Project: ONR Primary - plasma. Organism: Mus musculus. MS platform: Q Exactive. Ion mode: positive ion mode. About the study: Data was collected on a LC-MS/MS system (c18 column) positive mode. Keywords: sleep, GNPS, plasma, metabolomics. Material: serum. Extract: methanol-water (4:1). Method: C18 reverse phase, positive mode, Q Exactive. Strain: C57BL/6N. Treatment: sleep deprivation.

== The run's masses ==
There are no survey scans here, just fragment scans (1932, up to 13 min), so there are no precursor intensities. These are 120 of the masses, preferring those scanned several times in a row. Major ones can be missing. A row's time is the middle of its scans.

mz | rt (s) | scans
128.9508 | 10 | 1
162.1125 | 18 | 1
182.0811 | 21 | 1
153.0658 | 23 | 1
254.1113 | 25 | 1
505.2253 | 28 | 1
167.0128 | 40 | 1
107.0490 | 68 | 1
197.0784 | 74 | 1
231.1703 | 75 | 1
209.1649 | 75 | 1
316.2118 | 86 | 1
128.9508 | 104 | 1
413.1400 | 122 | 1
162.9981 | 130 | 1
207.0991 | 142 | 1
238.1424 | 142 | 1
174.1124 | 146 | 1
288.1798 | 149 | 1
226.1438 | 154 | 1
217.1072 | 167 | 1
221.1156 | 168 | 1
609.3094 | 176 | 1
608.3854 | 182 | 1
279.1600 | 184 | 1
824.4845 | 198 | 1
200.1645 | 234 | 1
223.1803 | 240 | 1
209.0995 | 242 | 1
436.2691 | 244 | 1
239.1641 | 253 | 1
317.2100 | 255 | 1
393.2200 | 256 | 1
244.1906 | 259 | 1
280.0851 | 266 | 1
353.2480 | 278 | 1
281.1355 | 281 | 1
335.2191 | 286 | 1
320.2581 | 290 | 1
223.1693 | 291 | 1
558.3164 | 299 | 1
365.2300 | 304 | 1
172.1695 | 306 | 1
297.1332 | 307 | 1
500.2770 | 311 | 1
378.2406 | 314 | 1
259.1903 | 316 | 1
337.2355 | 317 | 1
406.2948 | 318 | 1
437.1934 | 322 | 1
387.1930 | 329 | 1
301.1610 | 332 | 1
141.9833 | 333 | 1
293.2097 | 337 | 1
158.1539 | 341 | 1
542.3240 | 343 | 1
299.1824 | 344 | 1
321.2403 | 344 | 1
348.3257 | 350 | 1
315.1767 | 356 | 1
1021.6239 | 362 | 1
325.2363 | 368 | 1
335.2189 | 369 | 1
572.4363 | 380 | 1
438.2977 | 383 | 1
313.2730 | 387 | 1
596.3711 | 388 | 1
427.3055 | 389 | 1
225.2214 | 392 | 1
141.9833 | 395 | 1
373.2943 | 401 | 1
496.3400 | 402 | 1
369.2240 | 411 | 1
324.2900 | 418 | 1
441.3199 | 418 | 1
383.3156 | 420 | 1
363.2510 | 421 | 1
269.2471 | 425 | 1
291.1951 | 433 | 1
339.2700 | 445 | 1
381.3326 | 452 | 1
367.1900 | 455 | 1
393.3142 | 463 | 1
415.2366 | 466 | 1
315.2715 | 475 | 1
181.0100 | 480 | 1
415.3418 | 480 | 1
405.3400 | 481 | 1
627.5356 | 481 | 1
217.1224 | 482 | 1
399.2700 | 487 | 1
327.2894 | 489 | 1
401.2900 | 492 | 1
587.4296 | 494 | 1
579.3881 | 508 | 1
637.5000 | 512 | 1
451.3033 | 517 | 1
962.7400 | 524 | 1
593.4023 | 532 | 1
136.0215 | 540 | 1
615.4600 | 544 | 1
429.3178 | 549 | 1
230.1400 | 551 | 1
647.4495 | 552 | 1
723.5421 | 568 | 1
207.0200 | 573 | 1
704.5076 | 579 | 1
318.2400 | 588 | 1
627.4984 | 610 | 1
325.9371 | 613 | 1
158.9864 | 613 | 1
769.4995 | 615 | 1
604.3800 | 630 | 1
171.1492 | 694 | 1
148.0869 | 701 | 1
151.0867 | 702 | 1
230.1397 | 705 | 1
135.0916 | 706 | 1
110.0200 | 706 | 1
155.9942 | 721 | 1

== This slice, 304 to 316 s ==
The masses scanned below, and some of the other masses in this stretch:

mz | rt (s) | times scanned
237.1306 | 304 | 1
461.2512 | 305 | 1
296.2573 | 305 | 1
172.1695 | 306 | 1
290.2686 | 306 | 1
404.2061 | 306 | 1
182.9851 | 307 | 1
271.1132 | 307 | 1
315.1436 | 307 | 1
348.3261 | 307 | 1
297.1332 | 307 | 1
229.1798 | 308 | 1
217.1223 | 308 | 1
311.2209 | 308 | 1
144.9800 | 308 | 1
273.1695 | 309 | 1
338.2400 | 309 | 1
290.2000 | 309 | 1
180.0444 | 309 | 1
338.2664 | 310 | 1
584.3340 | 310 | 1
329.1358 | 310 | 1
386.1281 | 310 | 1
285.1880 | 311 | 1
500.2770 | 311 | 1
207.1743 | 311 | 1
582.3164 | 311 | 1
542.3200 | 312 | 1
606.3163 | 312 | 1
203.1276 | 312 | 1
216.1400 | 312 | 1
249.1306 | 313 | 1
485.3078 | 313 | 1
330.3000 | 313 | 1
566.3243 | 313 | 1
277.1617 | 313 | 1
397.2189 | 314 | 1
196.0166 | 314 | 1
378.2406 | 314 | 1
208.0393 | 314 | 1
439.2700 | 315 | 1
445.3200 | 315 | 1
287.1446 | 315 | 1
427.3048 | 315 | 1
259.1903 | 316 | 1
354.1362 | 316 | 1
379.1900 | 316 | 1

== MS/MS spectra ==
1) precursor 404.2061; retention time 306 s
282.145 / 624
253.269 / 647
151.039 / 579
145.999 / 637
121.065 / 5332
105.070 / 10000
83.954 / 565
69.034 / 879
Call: Fragment formulas: 151.039 C8H7O3+, 121.065 C8H9O+, 105.070 C8H9+, 69.034 C4H5O+. Likely formula C22H26O6 ([M+NH4]+, ion C22H30NO6+). Confidence 0.94.
Chance of each structure for C22H26O6 [M+NH4]+: Cc1ccc(C2OC3COC(c4ccc(C)cc4)OC3C(C(O)CO)O2)cc1, p=47% | Cc1ccc(C2OCC(C(O)C(O)C3COC(c4ccc(C)cc4)O3)O2)cc1, p=9% | Cc1ccccc1C1OC2COC(c3ccccc3C)OC2C(C(O)CO)O1, p=4% | Cc1ccc(C2OCC(C3OC(c4ccc(C)cc4)OC3C(O)CO)O2)cc1, p=3% | none of these, p=37%

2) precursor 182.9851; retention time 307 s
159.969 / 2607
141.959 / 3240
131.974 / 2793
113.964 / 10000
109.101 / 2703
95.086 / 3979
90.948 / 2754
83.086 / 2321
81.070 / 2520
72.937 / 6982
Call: Reads as inorganic or metal-containing ion. Confidence 0.80.

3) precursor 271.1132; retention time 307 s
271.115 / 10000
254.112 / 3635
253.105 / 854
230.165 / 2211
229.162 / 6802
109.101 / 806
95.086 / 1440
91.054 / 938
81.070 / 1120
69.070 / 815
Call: By mass alone: 109.101 C8H13+, 95.086 C7H11+, 91.054 C7H7+, 81.070 C6H9+, 69.070 C5H9+.

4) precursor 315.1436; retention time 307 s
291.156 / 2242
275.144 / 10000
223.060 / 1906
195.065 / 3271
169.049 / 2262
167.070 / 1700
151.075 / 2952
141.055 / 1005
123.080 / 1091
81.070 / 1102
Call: Peaks explained: 195.065 C10H11O4+, 169.049 C8H9O4+, 167.070 C9H11O3+, 151.075 C9H11O2+. Ion formula probably C15H23O7+.

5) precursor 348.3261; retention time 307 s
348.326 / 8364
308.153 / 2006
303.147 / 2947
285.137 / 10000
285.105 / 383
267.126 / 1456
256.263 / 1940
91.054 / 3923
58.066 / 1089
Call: Assigned ions: 256.263 C16H34NO+, 91.054 C7H7+, 58.066 C3H8N+. Likely formula C23H42NO ([M]+, ion C23H42NO+). Much of the strong signal is not assigned to this ion.

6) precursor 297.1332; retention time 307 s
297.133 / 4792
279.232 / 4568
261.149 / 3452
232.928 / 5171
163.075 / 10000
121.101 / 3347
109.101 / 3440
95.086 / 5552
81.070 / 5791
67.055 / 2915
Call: Fragments: 163.075 C10H11O2+, 121.101 C9H13+, 109.101 C8H13+, 95.086 C7H11+, 81.070 C6H9+, 67.055 C5H7+. The ion is C15H21O6+. Confidence 0.97.

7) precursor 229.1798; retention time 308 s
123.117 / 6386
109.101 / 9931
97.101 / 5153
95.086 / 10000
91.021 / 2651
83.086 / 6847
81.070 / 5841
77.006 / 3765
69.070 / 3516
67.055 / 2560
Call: Peaks explained: 109.101 C8H13+, 95.086 C7H11+, 83.086 C6H11+. Likely formula C13H24O3 ([M+H]+, ion C13H25O3+). Confidence 0.86.
Chance of each structure for C13H24O3 [M+H]+: 12-keto tridecanoic acid, CC(=O)CCCCCCCCCCC(=O)O, p=15% | none of these, p=85%

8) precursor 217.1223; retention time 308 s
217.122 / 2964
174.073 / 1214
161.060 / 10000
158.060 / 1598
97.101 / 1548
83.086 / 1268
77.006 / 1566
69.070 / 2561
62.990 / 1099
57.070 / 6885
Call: Fragment formulas: 161.060 C10H9O2+, 57.070 C4H9+. Ion formula probably C14H17O2+. Confidence 0.72.

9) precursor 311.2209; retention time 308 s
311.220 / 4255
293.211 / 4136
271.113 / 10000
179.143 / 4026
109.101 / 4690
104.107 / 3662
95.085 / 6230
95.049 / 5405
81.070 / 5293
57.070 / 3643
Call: Neutral losses: H2O to 293.211. By mass alone: 109.101 C8H13+, 104.107 C5H14NO+, 95.085 C7H11+, 95.049 C6H7O+, 81.070 C6H9+. Possible markers: 104.107 (choline).

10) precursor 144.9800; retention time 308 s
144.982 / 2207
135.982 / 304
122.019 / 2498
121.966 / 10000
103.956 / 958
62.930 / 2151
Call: Reads as inorganic or metal-containing ion. Confidence 0.80.

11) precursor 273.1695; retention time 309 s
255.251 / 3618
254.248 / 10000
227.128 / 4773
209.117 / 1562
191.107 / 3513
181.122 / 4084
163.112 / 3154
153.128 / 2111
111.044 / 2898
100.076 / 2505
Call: Ion formula probably C14H25O5+. Another ion of the same compound would help confirm this. Confidence 0.74.

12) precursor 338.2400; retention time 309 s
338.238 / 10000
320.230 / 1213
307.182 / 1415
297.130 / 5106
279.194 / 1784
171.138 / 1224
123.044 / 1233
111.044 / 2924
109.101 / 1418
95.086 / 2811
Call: Neutral losses: H2O to 320.230. By mass alone: 171.138 C10H19O2+, 123.044 C7H7O2+, 111.044 C6H7O2+, 109.101 C8H13+, 95.086 C7H11+.

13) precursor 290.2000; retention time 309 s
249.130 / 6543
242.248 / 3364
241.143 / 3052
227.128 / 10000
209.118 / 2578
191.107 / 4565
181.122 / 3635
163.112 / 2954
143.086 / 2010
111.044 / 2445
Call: No confident match or formula.

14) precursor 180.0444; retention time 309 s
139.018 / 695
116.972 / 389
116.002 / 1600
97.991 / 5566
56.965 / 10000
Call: Likely calcium adduct ion: CaC6H10N3O+. Confidence 0.94.

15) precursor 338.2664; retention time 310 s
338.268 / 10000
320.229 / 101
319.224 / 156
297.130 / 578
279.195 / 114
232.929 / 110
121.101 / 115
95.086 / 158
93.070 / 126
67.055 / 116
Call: By mass alone: 121.101 C9H13+, 95.086 C7H11+, 93.070 C7H9+, 67.055 C5H7+.

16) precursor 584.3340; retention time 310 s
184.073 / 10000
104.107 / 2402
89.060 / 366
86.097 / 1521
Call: Assigned ions: 184.073 C5H15NO4P+, 104.107 C5H14NO+. A weak lead: LPC 22:6;O, C30H50NO8P, [M+H]+. Confidence 0.57.

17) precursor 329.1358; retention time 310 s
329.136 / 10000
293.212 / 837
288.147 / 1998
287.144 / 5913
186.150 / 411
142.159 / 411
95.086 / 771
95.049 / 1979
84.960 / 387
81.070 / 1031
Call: By mass alone: 142.159 C9H20N+, 95.086 C7H11+, 95.049 C6H7O+, 81.070 C6H9+.

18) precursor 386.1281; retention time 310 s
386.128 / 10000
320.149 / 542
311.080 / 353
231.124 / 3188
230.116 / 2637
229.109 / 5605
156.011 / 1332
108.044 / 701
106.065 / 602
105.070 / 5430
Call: Assigned product ions: 231.124 C12H15N4O+, 229.109 C12H13N4O+, 105.070 C8H9+. Likely formula C18H19N5O3S ([M+H]+, ion C18H20N5O3S+). Confidence 0.95.

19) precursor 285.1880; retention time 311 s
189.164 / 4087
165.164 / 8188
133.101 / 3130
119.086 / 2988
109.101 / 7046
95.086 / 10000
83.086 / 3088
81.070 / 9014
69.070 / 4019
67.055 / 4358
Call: By mass alone: 165.164 C12H21+, 109.101 C8H13+, 95.086 C7H11+, 81.070 C6H9+, 67.055 C5H7+.

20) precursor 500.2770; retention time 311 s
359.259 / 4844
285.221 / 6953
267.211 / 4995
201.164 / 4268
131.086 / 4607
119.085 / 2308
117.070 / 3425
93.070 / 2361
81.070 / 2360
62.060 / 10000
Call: Fragments: 359.259 C23H35O3+, 285.221 C20H29O+, 267.211 C20H27+, 62.060 C2H8NO+. Lipid: LPE 20:5 (C25H42NO7P, [M+H]+). The chain is known only by its carbons and double bonds.

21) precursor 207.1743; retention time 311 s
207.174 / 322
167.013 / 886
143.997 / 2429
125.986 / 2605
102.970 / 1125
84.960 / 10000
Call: The ion is C14H23O+. Another ion of the same compound would help confirm this. Much of the strong signal is not assigned to this ion.

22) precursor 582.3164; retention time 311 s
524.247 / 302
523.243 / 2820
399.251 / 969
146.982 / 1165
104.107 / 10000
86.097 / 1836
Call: Peaks explained: 523.243 C25H41NaO8P+, 104.107 C5H14NO+. A weak lead: PC 20:3, C28H50NO8P, [M+Na]+. Confidence 0.59.

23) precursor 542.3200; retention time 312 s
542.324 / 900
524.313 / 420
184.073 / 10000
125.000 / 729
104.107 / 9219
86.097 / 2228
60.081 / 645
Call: Candidate ion formulas, none certain: C26H50NNaO7P+ 0.20. By mass alone: 104.107 C5H14NO+, 86.097 C5H12N+, 60.081 C3H10N+. Possible markers: 104.107 (choline).

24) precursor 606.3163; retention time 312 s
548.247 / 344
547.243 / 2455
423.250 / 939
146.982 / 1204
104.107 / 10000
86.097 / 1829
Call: Comes out with scan 16, and the two masses fit one molecule, C30H50NO8P, as [M+H]+ there and [M+Na]+ here. Fragment formulas: 547.243 C27H41NaO8P+, 104.107 C5H14NO+. A weak lead: LPC 22:6;O, C30H50NO8P, [M+Na]+. Confidence 0.59.

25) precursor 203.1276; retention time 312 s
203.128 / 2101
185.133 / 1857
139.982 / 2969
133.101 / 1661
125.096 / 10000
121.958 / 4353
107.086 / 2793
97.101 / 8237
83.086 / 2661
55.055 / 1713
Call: Assigned product ions: 125.096 C8H13O+, 107.086 C8H11+, 97.101 C7H13+, 83.086 C6H11+, 55.055 C4H7+. Likely formula C10H18O4 ([M+H]+, ion C10H19O4+). Confidence 0.98.
Chance of each structure for C10H18O4 [M+H]+: COC(=O)CCCCCCCC(=O)O, p=46% | Sebacic acid, O=C(O)CCCCCCCCC(=O)O, p=21% | none of these, p=33%

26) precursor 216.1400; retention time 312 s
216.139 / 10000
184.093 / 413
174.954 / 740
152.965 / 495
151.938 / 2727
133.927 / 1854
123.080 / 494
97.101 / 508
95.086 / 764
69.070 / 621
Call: By mass alone: 123.080 C8H11O+, 97.101 C7H13+, 95.086 C7H11+, 69.070 C5H9+.

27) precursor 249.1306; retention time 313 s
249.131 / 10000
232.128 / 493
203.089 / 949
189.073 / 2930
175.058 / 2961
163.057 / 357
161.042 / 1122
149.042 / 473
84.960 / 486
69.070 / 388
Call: Fragment formulas: 189.073 C12H13S+, 175.058 C11H11S+. The ion is C15H21OS+. Confidence 0.99.

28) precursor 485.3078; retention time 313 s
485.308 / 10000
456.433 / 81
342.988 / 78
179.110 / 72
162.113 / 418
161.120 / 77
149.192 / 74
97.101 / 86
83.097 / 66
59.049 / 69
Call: Ion formula probably C24H46NaO8+. Another ion of the same compound would help confirm this.

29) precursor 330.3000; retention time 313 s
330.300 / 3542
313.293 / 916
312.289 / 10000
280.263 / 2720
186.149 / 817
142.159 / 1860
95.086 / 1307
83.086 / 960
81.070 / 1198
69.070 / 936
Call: Fragments: 312.289 C19H38NO2+, 280.263 C18H34NO+, 142.159 C9H20N+. Likely formula C19H39NO3 ([M+H]+, ion C19H40NO3+). Confidence 0.89.
Chance of each structure for C19H39NO3 [M+H]+: CCCCCCCCC(N)C(O)CCCCCCCC(=O)OC (in silico), p=6% | methyl 9-amino-10-hydroxyoctadecanoate, CCCCCCCCC(O)C(N)CCCCCCCC(=O)OC, p=6% | none of these, p=88%

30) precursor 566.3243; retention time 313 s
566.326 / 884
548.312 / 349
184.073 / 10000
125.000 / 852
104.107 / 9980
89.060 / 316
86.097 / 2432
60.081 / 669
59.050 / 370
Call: Elutes with scan 16, and the two masses fit one molecule, C30H50NO8P, as [M+H]+ there and [M+H-H2O]+ here. Without that clue: Assigned product ions: 104.107 C5H14NO+, 86.097 C5H12N+, 60.081 C3H10N+. The ion is C28H50NNaO7P+. Confidence 0.98. Likely class: Glycerophospholipids.

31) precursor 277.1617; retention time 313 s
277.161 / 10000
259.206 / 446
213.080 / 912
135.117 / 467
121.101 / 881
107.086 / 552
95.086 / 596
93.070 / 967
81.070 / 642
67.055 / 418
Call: By mass alone: 121.101 C9H13+, 107.086 C8H11+, 95.086 C7H11+, 93.070 C7H9+, 81.070 C6H9+.

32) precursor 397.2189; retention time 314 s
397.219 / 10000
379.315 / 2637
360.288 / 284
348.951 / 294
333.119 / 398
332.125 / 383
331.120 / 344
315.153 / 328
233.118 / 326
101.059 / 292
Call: By mass alone: 101.059 C5H9O2+.

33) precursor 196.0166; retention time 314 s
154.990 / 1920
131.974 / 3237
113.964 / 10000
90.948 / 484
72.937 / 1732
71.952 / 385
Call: Reads as inorganic or metal-containing ion. Confidence 0.80.

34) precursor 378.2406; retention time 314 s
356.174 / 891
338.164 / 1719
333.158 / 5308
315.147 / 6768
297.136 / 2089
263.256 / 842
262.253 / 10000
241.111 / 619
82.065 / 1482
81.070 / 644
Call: Assigned product ions: 82.065 C5H8N+, 81.070 C6H9+. Ion formula probably C18H37NO5P+. Much of the strong signal is not assigned to this ion.

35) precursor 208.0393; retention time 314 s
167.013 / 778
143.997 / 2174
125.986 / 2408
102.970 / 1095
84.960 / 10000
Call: Likely calcium adduct ion: CaC7H10N3O2+. Confidence 0.80.

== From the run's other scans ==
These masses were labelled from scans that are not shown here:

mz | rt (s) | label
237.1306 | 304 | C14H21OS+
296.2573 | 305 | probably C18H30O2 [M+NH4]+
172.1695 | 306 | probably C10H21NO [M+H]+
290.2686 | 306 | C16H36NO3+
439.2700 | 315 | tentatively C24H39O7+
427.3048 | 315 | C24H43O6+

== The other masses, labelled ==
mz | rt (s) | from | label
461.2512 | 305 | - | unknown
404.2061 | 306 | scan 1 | probably C22H26O6 [M+NH4]+
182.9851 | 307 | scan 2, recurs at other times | probably an inorganic or metal-containing ion (perhaps background, or a peak's tail)
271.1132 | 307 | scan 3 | unknown
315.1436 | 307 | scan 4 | tentatively C15H23O7+
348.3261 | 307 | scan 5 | probably C23H42NO [M]+ (the spectrum may be mixed)
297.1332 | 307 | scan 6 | C15H21O6+
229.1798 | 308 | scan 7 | probably C13H24O3 [M+H]+
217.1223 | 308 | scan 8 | tentatively C14H17O2+
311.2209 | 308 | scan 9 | unknown
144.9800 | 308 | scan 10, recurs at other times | probably an inorganic or metal-containing ion (perhaps background, or a peak's tail)
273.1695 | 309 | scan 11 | tentatively C14H25O5+
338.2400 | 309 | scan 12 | unknown
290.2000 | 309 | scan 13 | unknown
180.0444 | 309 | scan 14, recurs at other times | probably a calcium adduct ion (perhaps background, or a peak's tail)
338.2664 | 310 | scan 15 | unknown
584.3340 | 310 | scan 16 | tentatively LPC 22:6;O, C30H50NO8P [M+H]+
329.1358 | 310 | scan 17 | unknown
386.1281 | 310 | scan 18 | probably C18H19N5O3S [M+H]+
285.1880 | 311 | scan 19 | unknown
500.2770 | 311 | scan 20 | LPE 20:5, C25H42NO7P [M+H]+
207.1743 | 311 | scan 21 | probably C14H23O+ (the spectrum may be mixed)
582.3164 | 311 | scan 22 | tentatively PC 20:3, C28H50NO8P [M+Na]+
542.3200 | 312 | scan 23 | unknown
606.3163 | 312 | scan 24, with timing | probably [M+Na]+ of the molecule that gives 584.3340 (tentatively LPC 22:6;O)
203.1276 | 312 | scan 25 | probably C10H18O4 [M+H]+
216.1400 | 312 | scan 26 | unknown
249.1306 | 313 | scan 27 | C15H21OS+
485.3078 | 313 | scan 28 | tentatively C24H46NaO8+
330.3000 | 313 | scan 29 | probably C19H39NO3 [M+H]+
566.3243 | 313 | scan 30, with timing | C28H50NNaO7P+, though it may just be [M+H-H2O]+ of the molecule that gives 584.3340 (tentatively LPC 22:6;O)
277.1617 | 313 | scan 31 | unknown
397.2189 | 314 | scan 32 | unknown
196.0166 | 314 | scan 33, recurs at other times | probably an inorganic or metal-containing ion (perhaps background, or a peak's tail)
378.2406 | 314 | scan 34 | tentatively C18H37NO5P+ (the spectrum may be mixed)
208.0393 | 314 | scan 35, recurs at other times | probably a calcium adduct ion (perhaps background, or a peak's tail)
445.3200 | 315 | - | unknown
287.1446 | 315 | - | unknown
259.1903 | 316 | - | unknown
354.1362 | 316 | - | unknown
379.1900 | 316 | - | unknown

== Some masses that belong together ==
- At 310 s, 2 masses probably come from one molecule, tentatively LPC 22:6;O (C30H50NO8P): 584.3340 [M+H]+ and 606.3163 [M+Na]+.